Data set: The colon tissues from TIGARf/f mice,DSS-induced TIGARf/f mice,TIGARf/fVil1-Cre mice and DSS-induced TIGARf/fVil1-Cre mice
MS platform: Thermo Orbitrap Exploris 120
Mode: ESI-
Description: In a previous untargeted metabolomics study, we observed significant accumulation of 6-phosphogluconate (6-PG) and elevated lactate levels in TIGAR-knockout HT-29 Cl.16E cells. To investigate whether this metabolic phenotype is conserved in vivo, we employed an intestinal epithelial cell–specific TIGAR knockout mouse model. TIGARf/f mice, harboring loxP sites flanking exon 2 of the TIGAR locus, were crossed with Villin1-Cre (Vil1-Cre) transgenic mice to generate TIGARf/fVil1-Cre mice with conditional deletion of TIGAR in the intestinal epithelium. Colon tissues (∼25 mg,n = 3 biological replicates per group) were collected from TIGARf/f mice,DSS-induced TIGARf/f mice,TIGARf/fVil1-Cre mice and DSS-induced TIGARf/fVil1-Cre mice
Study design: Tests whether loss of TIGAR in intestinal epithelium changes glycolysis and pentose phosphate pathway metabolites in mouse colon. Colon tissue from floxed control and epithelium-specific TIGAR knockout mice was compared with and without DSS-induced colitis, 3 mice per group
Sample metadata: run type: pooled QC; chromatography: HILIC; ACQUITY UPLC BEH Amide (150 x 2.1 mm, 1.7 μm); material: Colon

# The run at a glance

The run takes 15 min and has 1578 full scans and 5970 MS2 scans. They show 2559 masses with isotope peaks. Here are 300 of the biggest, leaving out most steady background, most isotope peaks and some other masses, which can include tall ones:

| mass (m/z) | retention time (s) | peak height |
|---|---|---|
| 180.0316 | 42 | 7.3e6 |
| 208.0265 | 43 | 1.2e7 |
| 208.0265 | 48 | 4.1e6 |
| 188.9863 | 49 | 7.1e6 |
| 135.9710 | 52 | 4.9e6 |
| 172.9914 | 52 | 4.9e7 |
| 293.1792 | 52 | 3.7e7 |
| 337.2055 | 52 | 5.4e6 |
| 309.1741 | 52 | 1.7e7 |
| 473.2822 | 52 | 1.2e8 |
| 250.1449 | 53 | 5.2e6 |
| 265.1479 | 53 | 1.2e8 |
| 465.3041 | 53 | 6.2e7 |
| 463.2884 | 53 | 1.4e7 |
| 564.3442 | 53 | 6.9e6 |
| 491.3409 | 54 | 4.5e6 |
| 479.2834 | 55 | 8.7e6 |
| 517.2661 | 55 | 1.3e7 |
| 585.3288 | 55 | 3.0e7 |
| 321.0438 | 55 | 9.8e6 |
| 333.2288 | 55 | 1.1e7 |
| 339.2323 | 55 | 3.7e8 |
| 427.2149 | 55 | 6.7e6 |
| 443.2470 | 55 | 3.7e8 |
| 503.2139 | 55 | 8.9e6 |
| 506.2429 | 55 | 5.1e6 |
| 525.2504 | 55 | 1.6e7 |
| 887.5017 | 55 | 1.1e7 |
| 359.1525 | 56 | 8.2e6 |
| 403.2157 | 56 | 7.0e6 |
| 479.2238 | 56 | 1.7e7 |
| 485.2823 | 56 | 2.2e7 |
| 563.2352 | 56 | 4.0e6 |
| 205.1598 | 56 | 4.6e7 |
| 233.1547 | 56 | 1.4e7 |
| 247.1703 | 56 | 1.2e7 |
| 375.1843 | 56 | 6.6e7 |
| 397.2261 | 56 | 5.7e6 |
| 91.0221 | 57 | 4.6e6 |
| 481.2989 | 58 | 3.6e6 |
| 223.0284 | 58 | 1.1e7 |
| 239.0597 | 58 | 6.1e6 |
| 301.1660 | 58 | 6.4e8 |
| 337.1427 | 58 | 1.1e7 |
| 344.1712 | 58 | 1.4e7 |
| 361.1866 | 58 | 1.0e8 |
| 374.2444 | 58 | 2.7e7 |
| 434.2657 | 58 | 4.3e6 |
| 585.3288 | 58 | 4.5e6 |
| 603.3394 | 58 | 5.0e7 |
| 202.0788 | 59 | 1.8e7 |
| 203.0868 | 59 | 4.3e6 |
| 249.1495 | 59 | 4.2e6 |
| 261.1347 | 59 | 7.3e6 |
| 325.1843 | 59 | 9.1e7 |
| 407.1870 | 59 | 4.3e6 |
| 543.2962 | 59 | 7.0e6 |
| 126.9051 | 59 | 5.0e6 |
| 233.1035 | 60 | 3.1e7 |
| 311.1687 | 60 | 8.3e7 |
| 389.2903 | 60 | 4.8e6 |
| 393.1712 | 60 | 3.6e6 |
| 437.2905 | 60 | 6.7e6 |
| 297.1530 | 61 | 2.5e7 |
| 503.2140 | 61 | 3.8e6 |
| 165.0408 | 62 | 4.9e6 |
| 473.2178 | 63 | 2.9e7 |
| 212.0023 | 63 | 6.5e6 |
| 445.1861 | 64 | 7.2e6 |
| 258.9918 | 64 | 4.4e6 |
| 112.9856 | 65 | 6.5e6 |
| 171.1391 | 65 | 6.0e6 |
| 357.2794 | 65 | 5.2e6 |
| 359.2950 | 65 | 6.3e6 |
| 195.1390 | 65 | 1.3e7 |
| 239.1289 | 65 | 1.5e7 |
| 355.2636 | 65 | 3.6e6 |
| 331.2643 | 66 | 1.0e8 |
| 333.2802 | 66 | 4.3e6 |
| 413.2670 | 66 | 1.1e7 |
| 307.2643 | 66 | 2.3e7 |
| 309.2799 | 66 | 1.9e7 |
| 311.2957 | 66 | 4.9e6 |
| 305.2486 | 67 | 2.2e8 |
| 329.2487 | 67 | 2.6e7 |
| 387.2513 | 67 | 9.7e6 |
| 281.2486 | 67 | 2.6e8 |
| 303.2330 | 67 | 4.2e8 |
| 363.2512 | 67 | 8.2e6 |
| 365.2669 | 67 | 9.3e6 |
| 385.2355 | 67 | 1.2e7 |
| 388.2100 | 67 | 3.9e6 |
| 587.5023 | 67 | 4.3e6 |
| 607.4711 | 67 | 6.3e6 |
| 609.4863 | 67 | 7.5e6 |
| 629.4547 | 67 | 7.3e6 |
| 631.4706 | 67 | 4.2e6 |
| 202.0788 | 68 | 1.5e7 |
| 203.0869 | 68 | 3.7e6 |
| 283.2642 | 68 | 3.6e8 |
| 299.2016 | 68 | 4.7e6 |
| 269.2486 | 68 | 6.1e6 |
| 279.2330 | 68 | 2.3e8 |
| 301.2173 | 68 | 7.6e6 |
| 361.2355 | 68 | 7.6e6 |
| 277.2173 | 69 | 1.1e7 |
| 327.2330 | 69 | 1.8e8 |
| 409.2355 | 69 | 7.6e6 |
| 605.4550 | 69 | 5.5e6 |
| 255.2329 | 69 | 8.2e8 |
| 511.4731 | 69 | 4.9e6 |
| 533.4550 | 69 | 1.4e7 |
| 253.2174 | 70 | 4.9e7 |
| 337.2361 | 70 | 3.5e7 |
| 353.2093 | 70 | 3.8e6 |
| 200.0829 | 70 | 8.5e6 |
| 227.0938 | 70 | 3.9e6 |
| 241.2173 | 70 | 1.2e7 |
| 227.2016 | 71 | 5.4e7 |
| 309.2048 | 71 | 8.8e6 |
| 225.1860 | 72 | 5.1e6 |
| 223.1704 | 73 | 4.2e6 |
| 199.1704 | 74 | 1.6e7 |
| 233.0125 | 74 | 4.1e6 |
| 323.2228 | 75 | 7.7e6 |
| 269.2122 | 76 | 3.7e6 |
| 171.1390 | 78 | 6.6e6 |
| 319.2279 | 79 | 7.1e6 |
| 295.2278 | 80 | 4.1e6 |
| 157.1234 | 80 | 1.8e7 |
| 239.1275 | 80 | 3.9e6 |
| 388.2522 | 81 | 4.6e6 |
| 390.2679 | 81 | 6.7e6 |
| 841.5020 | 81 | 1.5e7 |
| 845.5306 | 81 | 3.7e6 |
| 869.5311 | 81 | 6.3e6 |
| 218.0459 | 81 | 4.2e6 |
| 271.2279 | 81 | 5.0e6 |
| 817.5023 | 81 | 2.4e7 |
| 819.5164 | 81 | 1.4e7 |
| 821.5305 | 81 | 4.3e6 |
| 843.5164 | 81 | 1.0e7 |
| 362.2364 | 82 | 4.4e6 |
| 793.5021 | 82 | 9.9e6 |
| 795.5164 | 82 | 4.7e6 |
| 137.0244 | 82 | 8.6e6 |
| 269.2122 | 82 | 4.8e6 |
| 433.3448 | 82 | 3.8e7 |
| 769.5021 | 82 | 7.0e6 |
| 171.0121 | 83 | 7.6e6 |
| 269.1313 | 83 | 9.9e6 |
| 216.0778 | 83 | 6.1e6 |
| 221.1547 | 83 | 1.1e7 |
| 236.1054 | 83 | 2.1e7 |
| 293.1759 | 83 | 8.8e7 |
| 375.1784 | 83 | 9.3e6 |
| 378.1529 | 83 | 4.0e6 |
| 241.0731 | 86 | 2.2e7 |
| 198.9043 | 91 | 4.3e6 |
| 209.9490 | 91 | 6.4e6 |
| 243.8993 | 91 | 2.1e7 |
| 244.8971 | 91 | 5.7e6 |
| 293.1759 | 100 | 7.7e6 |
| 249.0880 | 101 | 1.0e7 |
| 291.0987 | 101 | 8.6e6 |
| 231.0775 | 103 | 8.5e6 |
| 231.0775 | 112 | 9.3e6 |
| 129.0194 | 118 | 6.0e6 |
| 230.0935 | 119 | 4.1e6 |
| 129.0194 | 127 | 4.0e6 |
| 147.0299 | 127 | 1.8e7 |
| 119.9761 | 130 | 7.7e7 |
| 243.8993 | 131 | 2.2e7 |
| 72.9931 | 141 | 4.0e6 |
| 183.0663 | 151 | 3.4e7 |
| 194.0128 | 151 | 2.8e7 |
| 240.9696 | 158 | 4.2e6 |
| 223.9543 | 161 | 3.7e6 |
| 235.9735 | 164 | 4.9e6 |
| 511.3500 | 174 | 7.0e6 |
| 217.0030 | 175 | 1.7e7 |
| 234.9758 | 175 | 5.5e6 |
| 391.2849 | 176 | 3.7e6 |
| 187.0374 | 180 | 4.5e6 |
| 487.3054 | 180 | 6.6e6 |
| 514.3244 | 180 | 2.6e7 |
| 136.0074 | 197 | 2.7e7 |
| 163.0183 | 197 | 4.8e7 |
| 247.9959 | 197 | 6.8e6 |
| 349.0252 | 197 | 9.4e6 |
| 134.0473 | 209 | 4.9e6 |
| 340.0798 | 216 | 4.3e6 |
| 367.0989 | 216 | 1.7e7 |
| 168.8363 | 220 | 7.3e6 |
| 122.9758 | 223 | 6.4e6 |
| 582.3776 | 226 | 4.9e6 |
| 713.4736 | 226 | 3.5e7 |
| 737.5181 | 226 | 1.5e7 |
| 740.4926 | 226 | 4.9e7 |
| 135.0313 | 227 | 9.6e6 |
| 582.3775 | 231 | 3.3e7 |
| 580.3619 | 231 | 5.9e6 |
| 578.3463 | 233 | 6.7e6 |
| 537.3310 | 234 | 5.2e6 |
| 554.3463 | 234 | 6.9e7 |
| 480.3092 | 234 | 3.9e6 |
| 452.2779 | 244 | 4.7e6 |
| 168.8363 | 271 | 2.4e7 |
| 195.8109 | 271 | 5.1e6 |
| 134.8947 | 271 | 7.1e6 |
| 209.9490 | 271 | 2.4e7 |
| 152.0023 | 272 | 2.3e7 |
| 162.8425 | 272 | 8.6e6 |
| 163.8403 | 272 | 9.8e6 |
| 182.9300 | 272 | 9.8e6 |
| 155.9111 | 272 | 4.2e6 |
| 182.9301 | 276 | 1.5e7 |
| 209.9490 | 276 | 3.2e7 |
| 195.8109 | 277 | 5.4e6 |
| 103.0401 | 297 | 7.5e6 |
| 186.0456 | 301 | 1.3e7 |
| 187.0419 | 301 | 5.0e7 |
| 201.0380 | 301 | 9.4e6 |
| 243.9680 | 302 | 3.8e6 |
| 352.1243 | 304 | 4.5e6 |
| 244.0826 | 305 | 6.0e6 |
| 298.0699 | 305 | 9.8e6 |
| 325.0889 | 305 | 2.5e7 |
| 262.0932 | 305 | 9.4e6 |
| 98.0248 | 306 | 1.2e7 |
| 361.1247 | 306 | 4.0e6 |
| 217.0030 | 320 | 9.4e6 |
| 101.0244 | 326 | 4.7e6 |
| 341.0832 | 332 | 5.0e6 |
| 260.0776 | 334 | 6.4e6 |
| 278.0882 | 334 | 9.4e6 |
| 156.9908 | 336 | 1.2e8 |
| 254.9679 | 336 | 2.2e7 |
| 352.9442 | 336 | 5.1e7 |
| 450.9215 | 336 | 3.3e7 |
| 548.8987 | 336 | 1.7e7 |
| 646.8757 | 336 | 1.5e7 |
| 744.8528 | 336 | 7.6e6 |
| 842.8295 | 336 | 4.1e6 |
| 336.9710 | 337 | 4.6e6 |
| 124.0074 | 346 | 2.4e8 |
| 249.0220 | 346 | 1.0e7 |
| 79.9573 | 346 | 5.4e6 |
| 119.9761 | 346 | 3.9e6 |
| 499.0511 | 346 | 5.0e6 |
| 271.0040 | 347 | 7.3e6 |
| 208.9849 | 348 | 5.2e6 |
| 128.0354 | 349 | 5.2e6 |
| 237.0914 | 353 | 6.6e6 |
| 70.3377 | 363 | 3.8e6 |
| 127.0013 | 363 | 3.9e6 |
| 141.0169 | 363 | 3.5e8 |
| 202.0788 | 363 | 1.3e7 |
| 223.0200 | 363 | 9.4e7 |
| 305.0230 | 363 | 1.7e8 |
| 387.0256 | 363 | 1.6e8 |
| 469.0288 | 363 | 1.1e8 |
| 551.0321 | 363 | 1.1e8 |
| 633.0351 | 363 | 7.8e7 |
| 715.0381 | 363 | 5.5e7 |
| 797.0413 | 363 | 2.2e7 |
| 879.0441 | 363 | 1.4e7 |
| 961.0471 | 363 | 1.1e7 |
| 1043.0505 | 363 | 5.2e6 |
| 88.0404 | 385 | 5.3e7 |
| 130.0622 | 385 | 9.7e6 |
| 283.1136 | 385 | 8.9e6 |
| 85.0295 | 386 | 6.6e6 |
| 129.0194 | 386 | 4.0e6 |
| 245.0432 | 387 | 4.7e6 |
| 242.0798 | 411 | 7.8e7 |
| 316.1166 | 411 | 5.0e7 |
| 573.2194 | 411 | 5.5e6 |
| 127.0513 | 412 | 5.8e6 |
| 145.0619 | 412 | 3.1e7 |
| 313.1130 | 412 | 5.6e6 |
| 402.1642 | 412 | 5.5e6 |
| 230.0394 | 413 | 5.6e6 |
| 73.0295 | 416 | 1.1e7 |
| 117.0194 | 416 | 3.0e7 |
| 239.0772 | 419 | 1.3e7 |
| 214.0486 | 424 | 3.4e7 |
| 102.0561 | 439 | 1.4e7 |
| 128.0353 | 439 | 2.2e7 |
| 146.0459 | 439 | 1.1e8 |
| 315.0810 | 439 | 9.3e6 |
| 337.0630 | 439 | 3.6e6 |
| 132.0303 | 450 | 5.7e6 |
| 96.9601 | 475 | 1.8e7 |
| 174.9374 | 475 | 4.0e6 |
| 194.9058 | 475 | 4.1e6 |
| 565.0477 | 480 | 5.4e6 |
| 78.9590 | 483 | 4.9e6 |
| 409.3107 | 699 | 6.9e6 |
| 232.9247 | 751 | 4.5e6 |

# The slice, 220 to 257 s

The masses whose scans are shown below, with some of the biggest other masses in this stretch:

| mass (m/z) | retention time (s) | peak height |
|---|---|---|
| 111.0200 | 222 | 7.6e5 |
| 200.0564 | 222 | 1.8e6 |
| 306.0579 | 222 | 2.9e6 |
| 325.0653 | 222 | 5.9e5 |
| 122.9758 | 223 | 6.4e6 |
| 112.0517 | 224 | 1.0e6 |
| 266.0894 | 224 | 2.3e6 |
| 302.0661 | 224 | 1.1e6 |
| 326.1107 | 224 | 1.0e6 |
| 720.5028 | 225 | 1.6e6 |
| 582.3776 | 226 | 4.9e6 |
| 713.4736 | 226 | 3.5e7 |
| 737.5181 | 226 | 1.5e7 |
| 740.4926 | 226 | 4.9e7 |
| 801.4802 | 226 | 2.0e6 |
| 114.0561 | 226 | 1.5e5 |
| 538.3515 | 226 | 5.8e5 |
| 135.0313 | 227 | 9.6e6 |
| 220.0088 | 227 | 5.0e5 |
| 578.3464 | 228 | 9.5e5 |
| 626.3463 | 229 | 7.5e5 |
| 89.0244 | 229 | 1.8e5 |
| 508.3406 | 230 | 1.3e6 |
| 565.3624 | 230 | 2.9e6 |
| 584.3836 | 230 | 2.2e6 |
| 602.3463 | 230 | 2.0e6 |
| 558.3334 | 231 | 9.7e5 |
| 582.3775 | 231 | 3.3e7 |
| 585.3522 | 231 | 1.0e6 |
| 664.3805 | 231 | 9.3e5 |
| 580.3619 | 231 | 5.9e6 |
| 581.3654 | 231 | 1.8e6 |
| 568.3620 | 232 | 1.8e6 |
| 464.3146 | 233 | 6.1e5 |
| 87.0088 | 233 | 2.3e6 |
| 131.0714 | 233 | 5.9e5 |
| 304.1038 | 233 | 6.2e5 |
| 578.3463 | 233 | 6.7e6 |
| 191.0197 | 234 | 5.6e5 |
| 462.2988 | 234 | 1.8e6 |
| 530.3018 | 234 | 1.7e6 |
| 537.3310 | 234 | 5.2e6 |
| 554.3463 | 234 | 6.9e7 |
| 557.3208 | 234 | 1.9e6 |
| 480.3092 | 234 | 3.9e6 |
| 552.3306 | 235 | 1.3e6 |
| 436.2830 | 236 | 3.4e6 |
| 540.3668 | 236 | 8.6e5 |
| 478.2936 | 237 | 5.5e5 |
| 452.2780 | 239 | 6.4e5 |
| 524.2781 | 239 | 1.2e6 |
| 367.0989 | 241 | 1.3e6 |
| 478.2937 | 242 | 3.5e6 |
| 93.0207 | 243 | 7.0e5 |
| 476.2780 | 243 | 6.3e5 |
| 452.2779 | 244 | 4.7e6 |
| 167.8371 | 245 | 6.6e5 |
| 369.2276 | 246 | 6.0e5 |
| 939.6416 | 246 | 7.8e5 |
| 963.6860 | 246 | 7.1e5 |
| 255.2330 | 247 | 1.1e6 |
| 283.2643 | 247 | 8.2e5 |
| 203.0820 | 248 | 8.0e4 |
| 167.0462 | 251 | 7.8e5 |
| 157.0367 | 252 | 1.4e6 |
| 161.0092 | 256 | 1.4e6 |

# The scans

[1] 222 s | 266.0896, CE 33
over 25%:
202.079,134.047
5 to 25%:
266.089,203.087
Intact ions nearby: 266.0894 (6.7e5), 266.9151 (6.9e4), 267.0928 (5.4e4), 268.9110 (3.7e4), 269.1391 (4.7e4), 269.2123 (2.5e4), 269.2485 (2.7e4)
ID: [M-H]- of C10H13N5O4; best candidate, uncertain: Adenosine, Nc1ncnc2c1ncn2C1OC(CO)C(O)C1O. Confidence 0.53.
Peaks:
m/z 134.047 C5H4N5- (C5H8O4 lost)
m/z 266.089 precursor
Chance of each structure for C10H13N5O4 [M-H]-:
Adenosine, Nc1ncnc2c1ncn2C1OC(CO)C(O)C1O 0.53
not listed 0.47

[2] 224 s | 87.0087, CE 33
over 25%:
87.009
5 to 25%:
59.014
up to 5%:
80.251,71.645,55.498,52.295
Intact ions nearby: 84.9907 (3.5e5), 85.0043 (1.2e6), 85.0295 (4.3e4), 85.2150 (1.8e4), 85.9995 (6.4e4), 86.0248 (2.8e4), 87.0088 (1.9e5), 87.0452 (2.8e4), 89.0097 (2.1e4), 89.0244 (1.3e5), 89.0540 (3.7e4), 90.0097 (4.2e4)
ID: The ion is C3H3O3-. This scan alone may not settle the call.

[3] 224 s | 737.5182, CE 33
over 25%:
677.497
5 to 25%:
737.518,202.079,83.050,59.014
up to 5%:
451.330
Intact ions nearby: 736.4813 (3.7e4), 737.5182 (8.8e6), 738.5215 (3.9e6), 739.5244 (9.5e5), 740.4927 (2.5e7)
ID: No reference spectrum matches. Formula: undetermined. Neutral losses: C2H4O2 to 677.497. Low-mass fragments fit 83.050 C5H7O-, 59.014 C2H3O2-.

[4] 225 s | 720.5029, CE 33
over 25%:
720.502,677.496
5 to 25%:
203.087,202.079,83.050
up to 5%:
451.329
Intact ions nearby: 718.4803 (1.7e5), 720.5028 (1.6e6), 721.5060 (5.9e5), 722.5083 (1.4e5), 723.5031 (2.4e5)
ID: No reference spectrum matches. Formula: undetermined. Neutral losses: HNCO to 677.496. Low-mass fragments fit 83.050 C5H7O-.

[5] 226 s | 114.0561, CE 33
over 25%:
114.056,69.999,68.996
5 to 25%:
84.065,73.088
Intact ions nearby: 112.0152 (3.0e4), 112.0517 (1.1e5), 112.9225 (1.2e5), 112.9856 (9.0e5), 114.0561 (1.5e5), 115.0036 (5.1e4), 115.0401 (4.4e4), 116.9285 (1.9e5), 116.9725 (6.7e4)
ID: Best ion formula, uncertain: C5H8NO2-.

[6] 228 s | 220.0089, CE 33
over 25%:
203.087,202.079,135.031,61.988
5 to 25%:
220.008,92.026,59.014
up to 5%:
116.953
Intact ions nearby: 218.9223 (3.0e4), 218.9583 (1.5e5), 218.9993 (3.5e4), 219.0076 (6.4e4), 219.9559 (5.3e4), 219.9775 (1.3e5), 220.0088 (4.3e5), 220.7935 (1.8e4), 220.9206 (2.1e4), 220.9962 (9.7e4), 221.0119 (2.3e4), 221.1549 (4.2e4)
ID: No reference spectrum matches. Formula: undetermined. Low-mass fragments fit 59.014 C2H3O2-.

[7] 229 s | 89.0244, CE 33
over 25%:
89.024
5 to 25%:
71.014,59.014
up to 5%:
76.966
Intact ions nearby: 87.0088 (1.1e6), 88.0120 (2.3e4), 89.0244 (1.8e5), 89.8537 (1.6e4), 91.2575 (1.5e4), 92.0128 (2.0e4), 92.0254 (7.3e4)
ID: C3H5O3-; most likely C3H6O3 as [M-H]-. No structure assigned. Confidence 0.90.
Peaks:
m/z 59.014 C2H3O2- (CH2O lost)
m/z 71.014 C3H3O2- (H2O lost)
m/z 89.024 precursor
Chance of each structure for C3H6O3 [M-H]-:
2-(hydroxymethyl)oxiran-2-ol, OCC1(O)CO1 0.28
Glyceraldehyde, O=CC(O)CO 0.13
3-(hydroxymethyl)oxiran-2-ol, OCC1OC1O 0.12
not listed 0.47

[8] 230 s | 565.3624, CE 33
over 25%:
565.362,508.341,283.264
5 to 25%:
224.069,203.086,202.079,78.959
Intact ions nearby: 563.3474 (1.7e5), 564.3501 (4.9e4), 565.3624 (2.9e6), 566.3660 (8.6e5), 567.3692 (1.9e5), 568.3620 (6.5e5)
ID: C27H54N2O8P-; most likely C27H55N2O8P as [M-H]-. No structure assigned. This scan alone may not settle the call. Confidence 0.75.
Peaks:
m/z 78.959 O3P-
m/z 224.069 C7H15NO5P-
m/z 283.264 C18H35O2-
m/z 508.341 C25H51NO7P- (C2H3NO lost)
m/z 565.362 precursor
Chance of each structure for C27H55N2O8P [M-H]-:
CCCCCCCCCCCCCCCCCC(=O)OCC(COP(=O)([O-])OCC[N+](C)(C)C)OC(N)=O (in silico) 0.12
not listed 0.88

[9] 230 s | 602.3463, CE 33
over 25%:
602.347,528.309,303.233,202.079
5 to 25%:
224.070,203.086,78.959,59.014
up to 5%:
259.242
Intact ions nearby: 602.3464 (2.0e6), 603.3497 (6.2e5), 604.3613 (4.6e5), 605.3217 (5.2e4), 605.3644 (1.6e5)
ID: Best ion formula, uncertain: C30H53NO9P-. Confidence 0.82. Class: Glycerophospholipids.
Peaks:
m/z 59.014 C2H3O2-
m/z 78.959 O3P-
m/z 224.070 C7H15NO5P-
m/z 259.242 C19H31-
m/z 303.233 C20H31O2-
m/z 528.309 C27H47NO7P- (C3H6O2 lost)
m/z 602.347 precursor

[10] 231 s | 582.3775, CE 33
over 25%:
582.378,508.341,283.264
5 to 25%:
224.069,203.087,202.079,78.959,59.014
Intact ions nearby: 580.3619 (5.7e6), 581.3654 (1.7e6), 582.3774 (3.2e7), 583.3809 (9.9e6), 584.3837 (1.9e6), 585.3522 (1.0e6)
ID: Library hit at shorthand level: LPC 18:0 | C26H54NO7P | [M+CH3COO]-. Class: lysophosphatidylcholine.
Peaks:
m/z 78.959 O3P-
m/z 224.069 C7H15NO5P-
m/z 283.264 C18H35O2-
m/z 508.341 C25H51NO7P- (C3H6O2 lost)
m/z 582.378 precursor

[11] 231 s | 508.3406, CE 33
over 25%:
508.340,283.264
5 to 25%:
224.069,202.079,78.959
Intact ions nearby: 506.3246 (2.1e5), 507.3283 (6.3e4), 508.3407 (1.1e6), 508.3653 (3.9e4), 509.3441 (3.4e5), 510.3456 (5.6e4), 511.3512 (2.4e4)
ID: Appears at about the same time as scan 10, which has this ion among its fragments, so it may be a piece broken off in the ion source. From this scan alone: The ion is C25H51NO7P-. Confidence 1.00. Class: Glycerophospholipids.
Peaks:
m/z 78.959 O3P-
m/z 224.069 C7H15NO5P-
m/z 283.264 C18H35O2-
m/z 508.340 precursor

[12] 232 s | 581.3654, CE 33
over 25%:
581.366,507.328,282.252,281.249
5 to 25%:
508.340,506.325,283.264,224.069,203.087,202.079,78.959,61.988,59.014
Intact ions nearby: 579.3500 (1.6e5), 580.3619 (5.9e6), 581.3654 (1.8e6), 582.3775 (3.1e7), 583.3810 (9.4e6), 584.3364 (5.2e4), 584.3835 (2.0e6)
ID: The ion is C28H55NO9P-. Confidence 0.90. Class: Glycerophospholipids. What was isolated is the M+1 isotope of that ion.

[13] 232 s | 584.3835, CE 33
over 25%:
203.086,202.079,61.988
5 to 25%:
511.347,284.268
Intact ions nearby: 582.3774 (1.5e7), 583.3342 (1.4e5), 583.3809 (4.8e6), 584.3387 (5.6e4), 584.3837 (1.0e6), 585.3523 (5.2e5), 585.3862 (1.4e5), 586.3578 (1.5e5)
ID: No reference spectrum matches. Ranked ion formulas (unconfirmed): C30H55N3O6P-, score 0.57.

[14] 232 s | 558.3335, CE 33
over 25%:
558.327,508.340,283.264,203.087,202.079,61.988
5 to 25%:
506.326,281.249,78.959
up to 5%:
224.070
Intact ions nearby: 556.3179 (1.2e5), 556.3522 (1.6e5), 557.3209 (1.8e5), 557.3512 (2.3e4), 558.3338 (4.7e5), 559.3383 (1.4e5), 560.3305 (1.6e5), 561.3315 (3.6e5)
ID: Appears at about the same time as scan 10, and the two masses fit one molecule, C26H54NO7P, as [M+CH3COO]- there and [M+Cl]- here. Going by this scan only: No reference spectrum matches. Ranked ion formulas (unconfirmed): C25H54NO8P2-, score 0.46; C26H54ClNO7P-, score 0.20.

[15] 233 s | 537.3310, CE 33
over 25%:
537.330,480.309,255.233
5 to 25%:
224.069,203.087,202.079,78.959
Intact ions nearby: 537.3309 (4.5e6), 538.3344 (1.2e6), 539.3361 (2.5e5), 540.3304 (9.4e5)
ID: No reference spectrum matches. Ranked ion formulas (unconfirmed): C25H50N2O8P-, score 0.34.

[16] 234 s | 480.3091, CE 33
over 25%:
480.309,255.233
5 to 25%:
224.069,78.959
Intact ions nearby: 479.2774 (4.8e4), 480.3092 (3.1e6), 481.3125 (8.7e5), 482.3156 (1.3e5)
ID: The ion is C23H47NO7P-. Confidence 1.00. Class: Glycerophospholipids.
Peaks:
m/z 78.959 O3P-
m/z 224.069 C7H15NO5P-
m/z 255.233 C16H31O2-
m/z 480.309 precursor

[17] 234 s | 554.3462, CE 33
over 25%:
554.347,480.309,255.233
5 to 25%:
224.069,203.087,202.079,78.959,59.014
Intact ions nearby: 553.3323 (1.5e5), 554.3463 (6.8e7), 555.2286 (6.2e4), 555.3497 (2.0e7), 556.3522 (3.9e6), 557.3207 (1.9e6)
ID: Likely the lipid LPC 16:0 (C24H50NO7P, [M+CH3COO]-). Confidence 0.77.
Peaks:
m/z 59.014 C2H3O2-
m/z 78.959 O3P-
m/z 224.069 C7H15NO5P-
m/z 255.233 C16H31O2-
m/z 480.309 C23H47NO7P- (C3H6O2 lost)
m/z 554.347 precursor

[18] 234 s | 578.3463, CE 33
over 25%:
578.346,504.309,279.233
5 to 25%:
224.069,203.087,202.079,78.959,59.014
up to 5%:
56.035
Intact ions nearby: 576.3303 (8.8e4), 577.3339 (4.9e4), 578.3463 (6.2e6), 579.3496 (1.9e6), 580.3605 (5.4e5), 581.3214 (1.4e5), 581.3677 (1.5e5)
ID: Likely the lipid LPC 18:2 (C26H50NO7P, [M+CH3COO]-). Confidence 0.86.
Peaks:
m/z 59.014 C2H3O2-
m/z 78.959 O3P-
m/z 224.069 C7H15NO5P-
m/z 279.233 C18H31O2-
m/z 504.309 C25H47NO7P- (C3H6O2 lost)
m/z 578.346 precursor

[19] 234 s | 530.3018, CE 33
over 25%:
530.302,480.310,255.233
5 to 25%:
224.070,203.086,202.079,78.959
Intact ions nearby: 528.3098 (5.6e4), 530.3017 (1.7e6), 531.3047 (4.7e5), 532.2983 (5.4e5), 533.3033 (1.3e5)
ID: Appears at about the same time as scan 17, and together they fit one molecule, C24H50NO7P, as [M+CH3COO]- there and [M+Cl]- here. Likely the lipid LPC 16:0 (C24H50NO7P, [M+Cl]-). Confidence 0.83.
Peaks:
m/z 255.233 C16H31O2-
m/z 530.302 precursor

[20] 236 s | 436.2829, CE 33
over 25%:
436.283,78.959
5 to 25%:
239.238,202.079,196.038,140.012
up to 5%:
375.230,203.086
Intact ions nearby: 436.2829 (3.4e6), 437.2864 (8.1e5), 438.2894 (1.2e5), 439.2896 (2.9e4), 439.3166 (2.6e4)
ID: The ion is C21H43NO6P-. Confidence 1.00. Class: Glycerophospholipids.
Peaks:
m/z 78.959 O3P-
m/z 140.012 C2H7NO4P-
m/z 196.038 C5H11NO5P-
m/z 239.238 C16H31O- (C5H12NO5P lost)
m/z 375.230 C19H36O5P- (C2H7NO lost)
m/z 436.283 precursor

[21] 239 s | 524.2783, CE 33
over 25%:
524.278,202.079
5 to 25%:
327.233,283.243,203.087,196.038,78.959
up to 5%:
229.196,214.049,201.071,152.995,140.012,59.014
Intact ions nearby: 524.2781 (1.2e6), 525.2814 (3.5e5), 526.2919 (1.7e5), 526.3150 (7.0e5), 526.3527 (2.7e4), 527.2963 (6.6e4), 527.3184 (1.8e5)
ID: Level 3: LPE 22:6 | C27H44NO7P | [M-H]-.
Peaks:
m/z 59.014 C2H3O2-
m/z 78.959 O3P-
m/z 140.012 C2H7NO4P-
m/z 152.995 C3H6O5P-
m/z 196.038 C5H11NO5P-
m/z 201.071 C16H9-
m/z 214.049 C5H13NO6P-
m/z 229.196 C17H25-
m/z 283.243 C21H31-
m/z 327.233 C22H31O2- (C5H12NO5P lost)
m/z 524.278 precursor

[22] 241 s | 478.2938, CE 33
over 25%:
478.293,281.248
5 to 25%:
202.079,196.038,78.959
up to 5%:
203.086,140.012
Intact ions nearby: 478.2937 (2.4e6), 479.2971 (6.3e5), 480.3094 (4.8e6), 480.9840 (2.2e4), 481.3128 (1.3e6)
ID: LPE 18:1, C23H46NO7P, [M-H]-; lysophosphatidylethanolamine by its class-specific fragments. Double-bond position and branching are not determined.
Peaks:
m/z 78.959 O3P-
m/z 140.012 C2H7NO4P-
m/z 196.038 C5H11NO5P-
m/z 281.248 C18H33O2- (C5H12NO5P lost)
m/z 478.293 precursor

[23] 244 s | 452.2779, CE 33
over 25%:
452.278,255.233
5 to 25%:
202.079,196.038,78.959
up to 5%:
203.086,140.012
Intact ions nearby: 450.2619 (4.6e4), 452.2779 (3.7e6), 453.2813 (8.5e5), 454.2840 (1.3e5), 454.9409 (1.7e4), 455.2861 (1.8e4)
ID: lysophosphatidylethanolamine; LPE 16:0; C21H44NO7P; [M-H]-.
Peaks:
m/z 78.959 O3P-
m/z 140.012 C2H7NO4P-
m/z 196.038 C5H11NO5P-
m/z 255.233 C16H31O2- (C5H12NO5P lost)
m/z 452.278 precursor

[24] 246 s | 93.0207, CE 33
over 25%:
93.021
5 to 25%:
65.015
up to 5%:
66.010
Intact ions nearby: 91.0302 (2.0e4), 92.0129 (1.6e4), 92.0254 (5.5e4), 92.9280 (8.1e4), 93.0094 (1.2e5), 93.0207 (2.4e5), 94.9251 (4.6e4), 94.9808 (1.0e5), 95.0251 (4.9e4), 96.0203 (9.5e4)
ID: C3HN4-; most likely C3H2N4 as [M-H]-. No structure assigned.

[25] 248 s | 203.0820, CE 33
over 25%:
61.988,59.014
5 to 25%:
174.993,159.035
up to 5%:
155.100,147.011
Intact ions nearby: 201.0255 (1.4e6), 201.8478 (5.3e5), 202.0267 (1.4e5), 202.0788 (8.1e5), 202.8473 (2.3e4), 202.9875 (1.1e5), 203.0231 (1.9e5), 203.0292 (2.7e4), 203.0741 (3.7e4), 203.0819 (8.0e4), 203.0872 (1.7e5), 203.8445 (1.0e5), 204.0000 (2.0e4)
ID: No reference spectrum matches. Ranked ion formulas (unconfirmed): C11H11N2O2-, score 0.22. Low-mass fragments fit 59.014 C2H3O2-. The spectrum may be mixed.

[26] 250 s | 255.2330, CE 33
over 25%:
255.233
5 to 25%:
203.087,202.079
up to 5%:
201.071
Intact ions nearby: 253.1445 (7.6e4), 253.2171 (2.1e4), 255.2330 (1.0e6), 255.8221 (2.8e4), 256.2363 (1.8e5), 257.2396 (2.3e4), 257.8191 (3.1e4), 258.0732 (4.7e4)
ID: C16H31O2-; most likely C16H32O2 as [M-H]-. No structure assigned.

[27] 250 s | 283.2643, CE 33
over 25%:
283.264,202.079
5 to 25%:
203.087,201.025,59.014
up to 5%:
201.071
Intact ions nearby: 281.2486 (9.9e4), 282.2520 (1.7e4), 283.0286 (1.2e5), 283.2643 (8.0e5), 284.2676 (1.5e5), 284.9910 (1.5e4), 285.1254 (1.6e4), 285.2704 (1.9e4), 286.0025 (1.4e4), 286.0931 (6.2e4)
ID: C18H35O2-; most likely C18H36O2 as [M-H]-. No structure assigned.

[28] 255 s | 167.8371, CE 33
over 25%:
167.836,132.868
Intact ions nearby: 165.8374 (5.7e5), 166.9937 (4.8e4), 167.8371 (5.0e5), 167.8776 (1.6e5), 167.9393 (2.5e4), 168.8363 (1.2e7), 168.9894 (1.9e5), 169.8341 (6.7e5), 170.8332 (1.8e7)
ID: Likely inorganic or metal-containing ion. This scan alone may not settle the call. Confidence 0.76.

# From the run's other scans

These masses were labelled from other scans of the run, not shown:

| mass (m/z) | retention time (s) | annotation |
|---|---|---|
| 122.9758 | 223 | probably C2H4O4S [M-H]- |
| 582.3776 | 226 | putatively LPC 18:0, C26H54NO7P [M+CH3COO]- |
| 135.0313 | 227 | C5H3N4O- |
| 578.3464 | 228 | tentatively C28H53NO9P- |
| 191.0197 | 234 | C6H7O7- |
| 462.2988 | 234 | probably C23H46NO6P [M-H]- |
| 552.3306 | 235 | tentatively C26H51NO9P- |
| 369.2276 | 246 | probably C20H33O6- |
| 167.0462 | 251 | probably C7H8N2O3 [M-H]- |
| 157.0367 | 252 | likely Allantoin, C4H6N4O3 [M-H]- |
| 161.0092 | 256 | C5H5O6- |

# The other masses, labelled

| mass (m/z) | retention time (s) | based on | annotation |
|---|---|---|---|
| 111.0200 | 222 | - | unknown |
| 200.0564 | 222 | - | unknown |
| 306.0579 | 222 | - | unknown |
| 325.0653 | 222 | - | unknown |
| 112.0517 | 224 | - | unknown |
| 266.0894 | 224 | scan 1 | tentatively Adenosine, C10H13N5O4 [M-H]- |
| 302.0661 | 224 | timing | probably [M+Cl]- of the molecule that gives 266.0894 (tentatively Adenosine) |
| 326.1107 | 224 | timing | probably [M+CH3COO]- of the molecule that gives 266.0894 (tentatively Adenosine) |
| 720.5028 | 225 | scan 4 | unknown |
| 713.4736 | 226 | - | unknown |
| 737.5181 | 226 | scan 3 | unknown |
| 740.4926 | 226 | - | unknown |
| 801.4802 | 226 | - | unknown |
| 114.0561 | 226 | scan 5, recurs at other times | tentatively C5H8NO2- (perhaps background, or a peak's tail) |
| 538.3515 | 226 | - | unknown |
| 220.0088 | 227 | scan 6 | unknown |
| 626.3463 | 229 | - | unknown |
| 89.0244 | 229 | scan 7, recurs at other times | probably C3H6O3 [M-H]- (perhaps background, or a peak's tail) |
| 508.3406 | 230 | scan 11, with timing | C25H51NO7P-, probably an in-source fragment of the molecule that gives 582.3775 (putatively LPC 18:0) |
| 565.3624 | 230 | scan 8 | probably C27H55N2O8P [M-H]- |
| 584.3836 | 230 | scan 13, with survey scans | probably an isotope peak of 582.3775 |
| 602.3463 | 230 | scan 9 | tentatively C30H53NO9P- |
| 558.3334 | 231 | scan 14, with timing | probably [M+Cl]- of the molecule that gives 582.3775 (putatively LPC 18:0) |
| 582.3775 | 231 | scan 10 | putatively LPC 18:0, C26H54NO7P [M+CH3COO]- |
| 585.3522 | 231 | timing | probably [M+NO3]- of the molecule that gives 582.3775 (putatively LPC 18:0) |
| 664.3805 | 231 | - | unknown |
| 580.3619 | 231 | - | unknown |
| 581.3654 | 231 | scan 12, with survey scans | probably an isotope peak of 580.3619 |
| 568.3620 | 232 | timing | probably [M+HCOO]- of the molecule that gives 582.3775 (putatively LPC 18:0) |
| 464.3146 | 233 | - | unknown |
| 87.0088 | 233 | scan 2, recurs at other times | probably C3H3O3- (perhaps background, or a peak's tail) |
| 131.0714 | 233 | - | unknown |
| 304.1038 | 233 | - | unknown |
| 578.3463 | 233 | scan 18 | likely LPC 18:2, C26H50NO7P [M+CH3COO]- |
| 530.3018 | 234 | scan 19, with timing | probably [M+Cl]- of the molecule that gives 554.3463 (likely LPC 16:0) |
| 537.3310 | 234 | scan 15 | unknown |
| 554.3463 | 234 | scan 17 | likely LPC 16:0, C24H50NO7P [M+CH3COO]- |
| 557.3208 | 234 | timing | probably [M+NO3]- of the molecule that gives 554.3463 (likely LPC 16:0) |
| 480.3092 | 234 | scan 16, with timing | C23H47NO7P-, probably an in-source fragment of the molecule that gives 554.3463 (likely LPC 16:0) |
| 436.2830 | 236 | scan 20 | C21H43NO6P- |
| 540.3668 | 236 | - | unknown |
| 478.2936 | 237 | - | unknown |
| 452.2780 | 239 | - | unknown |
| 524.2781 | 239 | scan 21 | LPE 22:6, C27H44NO7P [M-H]- |
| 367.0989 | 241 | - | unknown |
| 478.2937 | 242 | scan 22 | LPE 18:1, C23H46NO7P [M-H]- |
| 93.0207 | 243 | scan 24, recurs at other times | probably C3H2N4 [M-H]- (perhaps background, or a peak's tail) |
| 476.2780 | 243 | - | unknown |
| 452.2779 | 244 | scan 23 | LPE 16:0, C21H44NO7P [M-H]- |
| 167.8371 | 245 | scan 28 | probably an inorganic or metal-containing ion |
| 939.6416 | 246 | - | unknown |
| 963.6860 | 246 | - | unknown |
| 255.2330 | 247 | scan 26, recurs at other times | probably C16H32O2 [M-H]- (perhaps background, or a peak's tail) |
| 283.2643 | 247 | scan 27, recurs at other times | probably C18H36O2 [M-H]- (perhaps background, or a peak's tail) |
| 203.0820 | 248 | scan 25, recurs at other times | unknown (perhaps background, or a peak's tail) |

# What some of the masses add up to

- At 224 s, 3 masses probably come from one molecule, tentatively Adenosine (C10H13N5O4): 266.0894 [M-H]-, 326.1107 [M+CH3COO]- and 302.0661 [M+Cl]-.
- At 231 s, 5 masses probably come from one molecule, putatively LPC 18:0 (C26H54NO7P): 582.3775 [M+CH3COO]-, 568.3620 [M+HCOO]-, 558.3334 [M+Cl]-, 585.3522 [M+NO3]- and 508.3406 fragment.
- At 234 s, 4 masses probably come from one molecule, likely LPC 16:0 (C24H50NO7P): 554.3463 [M+CH3COO]-, 530.3018 [M+Cl]-, 557.3208 [M+NO3]- and 480.3092 fragment.